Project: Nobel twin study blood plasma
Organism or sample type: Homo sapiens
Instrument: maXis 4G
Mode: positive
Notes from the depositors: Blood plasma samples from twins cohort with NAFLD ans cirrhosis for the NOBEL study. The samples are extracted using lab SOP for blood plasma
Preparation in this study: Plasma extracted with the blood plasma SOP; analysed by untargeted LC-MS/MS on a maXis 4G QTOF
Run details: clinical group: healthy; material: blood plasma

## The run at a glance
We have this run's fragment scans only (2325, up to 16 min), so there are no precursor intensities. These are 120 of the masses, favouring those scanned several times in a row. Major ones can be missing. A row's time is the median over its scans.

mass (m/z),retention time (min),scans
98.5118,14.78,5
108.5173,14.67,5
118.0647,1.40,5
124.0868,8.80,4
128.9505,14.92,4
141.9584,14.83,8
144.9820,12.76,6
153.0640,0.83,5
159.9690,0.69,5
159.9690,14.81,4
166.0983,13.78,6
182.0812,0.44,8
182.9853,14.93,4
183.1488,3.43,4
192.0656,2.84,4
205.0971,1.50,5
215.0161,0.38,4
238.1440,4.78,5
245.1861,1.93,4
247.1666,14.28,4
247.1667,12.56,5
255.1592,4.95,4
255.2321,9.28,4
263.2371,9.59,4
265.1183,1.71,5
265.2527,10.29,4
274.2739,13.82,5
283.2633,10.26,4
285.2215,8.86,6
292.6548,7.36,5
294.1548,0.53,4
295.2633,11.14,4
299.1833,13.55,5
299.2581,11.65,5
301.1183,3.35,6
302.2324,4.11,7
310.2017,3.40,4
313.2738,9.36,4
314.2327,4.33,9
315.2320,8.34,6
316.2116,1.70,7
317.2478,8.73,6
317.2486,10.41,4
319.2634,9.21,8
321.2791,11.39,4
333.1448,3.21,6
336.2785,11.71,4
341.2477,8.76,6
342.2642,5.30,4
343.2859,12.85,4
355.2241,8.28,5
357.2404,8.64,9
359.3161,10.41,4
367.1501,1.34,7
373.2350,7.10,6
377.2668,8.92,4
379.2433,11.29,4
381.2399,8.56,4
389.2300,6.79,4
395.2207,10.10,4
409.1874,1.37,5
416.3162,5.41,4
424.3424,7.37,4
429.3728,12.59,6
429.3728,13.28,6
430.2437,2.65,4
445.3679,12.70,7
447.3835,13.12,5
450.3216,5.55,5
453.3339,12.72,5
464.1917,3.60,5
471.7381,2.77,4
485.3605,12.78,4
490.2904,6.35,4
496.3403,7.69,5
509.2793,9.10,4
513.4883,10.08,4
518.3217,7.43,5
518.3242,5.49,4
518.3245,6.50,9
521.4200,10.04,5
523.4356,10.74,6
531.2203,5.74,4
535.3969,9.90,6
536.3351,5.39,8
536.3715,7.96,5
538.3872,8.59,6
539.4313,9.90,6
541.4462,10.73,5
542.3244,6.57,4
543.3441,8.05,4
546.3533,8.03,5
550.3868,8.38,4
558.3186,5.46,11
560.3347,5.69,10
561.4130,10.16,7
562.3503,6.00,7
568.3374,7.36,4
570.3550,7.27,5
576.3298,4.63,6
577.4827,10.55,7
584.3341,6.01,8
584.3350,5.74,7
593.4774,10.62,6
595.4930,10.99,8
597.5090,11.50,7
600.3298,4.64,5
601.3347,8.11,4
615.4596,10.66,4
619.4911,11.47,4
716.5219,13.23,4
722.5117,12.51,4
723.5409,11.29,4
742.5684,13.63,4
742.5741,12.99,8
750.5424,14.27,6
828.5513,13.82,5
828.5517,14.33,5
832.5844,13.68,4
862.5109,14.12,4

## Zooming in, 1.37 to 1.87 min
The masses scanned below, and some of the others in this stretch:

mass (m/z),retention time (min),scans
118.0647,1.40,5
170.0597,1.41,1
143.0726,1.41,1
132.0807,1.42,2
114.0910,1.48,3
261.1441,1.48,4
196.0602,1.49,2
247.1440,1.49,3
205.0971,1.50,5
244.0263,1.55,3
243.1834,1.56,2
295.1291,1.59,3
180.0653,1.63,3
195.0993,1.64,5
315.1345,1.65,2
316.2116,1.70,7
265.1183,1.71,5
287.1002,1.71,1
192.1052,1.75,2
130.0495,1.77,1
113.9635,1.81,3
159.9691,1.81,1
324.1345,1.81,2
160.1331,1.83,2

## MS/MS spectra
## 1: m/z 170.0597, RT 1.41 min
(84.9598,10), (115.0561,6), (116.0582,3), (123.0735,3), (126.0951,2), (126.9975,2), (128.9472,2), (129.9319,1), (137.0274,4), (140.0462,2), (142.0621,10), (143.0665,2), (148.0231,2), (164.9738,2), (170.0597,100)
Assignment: Ion formula C11H8NO+; adduct and structure open. May be an in-source fragment.

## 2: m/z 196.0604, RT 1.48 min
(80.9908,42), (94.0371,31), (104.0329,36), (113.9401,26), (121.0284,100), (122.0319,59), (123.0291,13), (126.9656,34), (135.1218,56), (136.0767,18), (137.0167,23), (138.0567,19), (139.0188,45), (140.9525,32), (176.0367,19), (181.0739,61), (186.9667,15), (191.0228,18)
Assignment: Ion formula C9H10NO4+; adduct and structure open.

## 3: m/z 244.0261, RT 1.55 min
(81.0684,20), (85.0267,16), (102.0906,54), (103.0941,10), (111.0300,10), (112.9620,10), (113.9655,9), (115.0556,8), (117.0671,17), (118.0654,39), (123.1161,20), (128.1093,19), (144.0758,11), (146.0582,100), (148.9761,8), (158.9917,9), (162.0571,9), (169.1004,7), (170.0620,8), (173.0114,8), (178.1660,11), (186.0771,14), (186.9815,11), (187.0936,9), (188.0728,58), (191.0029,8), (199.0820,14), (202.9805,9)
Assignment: Fragments with one fitting formula: 118.0654 C8H8N+.

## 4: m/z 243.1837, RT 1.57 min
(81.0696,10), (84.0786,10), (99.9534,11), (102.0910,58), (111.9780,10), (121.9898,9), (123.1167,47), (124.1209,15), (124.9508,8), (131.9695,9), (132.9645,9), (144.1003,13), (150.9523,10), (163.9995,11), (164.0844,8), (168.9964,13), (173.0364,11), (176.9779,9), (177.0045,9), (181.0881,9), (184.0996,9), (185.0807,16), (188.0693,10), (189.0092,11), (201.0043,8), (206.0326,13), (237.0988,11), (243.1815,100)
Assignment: Fragments with one fitting formula: 123.1167 C9H15+, 81.0696 C6H9+.

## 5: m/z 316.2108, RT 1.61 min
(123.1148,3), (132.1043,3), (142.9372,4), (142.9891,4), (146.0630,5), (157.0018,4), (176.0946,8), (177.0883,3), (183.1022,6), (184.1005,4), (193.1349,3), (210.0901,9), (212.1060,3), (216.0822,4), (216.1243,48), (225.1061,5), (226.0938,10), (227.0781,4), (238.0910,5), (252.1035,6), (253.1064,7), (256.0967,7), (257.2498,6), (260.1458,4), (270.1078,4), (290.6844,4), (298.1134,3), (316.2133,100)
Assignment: Tentative composition C16H30NO5+. A better scan would help confirm this.

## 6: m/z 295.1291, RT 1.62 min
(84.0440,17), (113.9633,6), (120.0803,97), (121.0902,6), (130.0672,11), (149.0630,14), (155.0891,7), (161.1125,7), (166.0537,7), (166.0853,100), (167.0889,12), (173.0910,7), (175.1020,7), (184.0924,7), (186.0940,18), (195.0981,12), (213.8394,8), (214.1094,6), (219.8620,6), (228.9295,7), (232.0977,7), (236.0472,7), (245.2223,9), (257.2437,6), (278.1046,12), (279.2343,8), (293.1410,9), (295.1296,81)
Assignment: [M+H]+ of C14H18N2O5; best candidate, uncertain: Glutamylphenylalanine, NC(CCC(=O)NC(Cc1ccccc1)C(=O)O)C(=O)O. Likely class: Carboxylic acids and derivatives.
Fragment ions:
84.0440 = C4H6NO+
120.0803 = C8H10N+
166.0853 = C9H12NO2+
173.0910 = C7H13N2O3+
195.0981 = C6H15N2O5+
295.1296 = C14H19N2O5+ (precursor)
Structure candidates for C14H18N2O5 [M+H]+, most likely first:
Glutamylphenylalanine, NC(CCC(=O)NC(Cc1ccccc1)C(=O)O)C(=O)O, p=0.56
other, p=0.44

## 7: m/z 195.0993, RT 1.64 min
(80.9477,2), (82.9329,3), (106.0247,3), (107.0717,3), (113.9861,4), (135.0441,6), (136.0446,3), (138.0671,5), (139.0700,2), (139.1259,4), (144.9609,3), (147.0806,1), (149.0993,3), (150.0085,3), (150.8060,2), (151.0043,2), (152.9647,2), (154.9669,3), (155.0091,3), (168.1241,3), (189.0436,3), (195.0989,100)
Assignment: Tentative composition C9H16NaO3+. A better scan would help confirm this.

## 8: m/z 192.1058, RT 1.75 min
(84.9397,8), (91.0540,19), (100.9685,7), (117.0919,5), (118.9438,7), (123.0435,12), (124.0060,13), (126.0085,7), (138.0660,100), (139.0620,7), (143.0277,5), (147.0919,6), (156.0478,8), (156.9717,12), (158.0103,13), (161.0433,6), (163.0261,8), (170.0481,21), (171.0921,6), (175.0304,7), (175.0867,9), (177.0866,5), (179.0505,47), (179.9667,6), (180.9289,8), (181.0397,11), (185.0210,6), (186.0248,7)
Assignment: Tentative composition C8H18NO2S+. A better scan would help confirm this. Some main peaks are unassigned, so the spectrum may be mixed.

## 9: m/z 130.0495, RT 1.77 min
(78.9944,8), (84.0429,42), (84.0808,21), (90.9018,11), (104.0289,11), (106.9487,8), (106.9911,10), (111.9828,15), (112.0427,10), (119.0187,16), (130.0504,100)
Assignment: Tentative composition C5H8NO3+. May be an in-source fragment.

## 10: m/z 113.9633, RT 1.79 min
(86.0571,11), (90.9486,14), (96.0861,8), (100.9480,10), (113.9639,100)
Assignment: Likely inorganic or metal-containing ion. A better scan would help confirm this.

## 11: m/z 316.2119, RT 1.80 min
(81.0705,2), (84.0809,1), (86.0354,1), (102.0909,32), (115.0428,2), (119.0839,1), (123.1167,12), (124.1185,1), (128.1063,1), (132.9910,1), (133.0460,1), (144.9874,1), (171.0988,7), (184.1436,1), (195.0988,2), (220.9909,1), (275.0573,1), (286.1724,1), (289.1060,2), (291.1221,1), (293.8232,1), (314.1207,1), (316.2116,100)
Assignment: Likely formula C16H29NO5 ([M+H]+, ion C16H30NO5+). A better scan would help confirm this.
Fragment ions:
81.0705 = C6H9+
102.0909 = C5H12NO+
123.1167 = C9H15+
316.2116 = C16H30NO5+ (precursor)
Structure candidates for C16H29NO5 [M+H]+, most likely first:
COC(=O)CCC(=O)OCCN1C(C)(C)CC(O)CC1(C)C, p=0.28
other, p=0.72

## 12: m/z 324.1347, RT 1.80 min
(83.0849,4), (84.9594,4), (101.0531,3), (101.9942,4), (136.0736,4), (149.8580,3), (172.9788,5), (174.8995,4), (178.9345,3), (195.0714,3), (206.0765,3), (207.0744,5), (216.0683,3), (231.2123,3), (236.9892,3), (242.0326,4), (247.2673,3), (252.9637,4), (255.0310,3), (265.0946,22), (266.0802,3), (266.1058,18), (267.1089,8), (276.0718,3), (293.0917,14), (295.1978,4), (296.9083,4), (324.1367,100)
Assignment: Losses from the precursor: CH5N to 293.0917. Fragments with one fitting formula: 83.0849 C6H11+.

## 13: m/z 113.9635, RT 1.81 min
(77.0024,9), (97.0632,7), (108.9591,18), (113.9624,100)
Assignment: Probably not a sample metabolite as such: iron adduct ion, FeC2H4NO+. A better scan would help confirm this.

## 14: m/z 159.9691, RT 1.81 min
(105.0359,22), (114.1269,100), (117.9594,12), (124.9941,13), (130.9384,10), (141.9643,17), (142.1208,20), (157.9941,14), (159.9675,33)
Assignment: Tentative composition C4H2NO4S+. A better scan would help confirm this.

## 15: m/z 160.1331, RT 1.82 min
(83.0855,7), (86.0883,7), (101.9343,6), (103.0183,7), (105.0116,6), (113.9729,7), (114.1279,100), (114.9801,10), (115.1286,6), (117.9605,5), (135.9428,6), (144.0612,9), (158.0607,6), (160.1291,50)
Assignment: Losses from the precursor: CH2O2 to 114.1279. Fragments with one fitting formula: 114.1279 C7H16N+, 83.0855 C6H11+. Candidate ion formulas, none certain: C8H18NO2+, score 0.37.

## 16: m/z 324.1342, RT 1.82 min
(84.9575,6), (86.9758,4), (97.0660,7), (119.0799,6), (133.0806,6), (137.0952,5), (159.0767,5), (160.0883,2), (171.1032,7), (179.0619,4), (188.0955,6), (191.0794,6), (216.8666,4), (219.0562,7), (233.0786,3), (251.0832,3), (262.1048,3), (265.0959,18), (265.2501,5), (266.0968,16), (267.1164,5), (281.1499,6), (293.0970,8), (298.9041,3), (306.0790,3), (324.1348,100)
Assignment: Tentative composition C18H18N3O3+.

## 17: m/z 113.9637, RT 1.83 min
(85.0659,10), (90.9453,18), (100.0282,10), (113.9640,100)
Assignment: Probably not a sample metabolite as such: iron adduct ion, FeC2H4NO+. A better scan would help confirm this.

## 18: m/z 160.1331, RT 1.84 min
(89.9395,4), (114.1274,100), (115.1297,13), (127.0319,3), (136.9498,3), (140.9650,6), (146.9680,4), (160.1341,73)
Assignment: Ion formula C8H18NO2+; adduct and structure open. Likely class: Carboxylic acids and derivatives. A better scan would help confirm this.
Fragment ions:
114.1274 = C7H16N+ loss of CH2O2
160.1341 = C8H18NO2+ (precursor)

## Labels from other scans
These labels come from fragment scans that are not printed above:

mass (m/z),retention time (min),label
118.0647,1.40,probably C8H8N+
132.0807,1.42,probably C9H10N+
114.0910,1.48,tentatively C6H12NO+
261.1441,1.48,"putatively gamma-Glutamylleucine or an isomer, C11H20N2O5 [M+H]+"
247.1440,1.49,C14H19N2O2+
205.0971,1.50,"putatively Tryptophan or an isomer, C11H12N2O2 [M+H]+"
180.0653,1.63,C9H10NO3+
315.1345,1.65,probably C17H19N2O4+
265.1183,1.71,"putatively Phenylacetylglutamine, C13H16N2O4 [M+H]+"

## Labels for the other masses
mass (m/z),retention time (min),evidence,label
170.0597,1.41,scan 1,probably C11H8NO+
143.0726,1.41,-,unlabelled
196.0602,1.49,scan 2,probably C9H10NO4+
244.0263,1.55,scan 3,unlabelled
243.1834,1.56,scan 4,unlabelled
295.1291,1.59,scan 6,"tentatively Glutamylphenylalanine, C14H18N2O5 [M+H]+"
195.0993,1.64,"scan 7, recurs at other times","tentatively C9H16NaO3+ (perhaps background, or a peak's tail)"
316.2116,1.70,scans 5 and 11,probably C16H29NO5 [M+H]+
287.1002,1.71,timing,probably [M+Na]+ of the molecule that gives 265.1183 (putatively Phenylacetylglutamine)
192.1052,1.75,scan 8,tentatively C8H18NO2S+ (the spectrum may be mixed)
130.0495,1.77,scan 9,tentatively C5H8NO3+
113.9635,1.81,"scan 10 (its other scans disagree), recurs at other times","probably an inorganic or metal-containing ion (perhaps background, or a peak's tail)"
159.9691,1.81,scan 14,tentatively C4H2NO4S+
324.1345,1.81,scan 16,tentatively C18H18N3O3+
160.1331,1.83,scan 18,probably C8H18NO2+

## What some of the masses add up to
- At 1.71 min, 2 masses probably come from one molecule, putatively Phenylacetylglutamine (C13H16N2O4): 265.1183 [M+H]+ and 287.1002 [M+Na]+.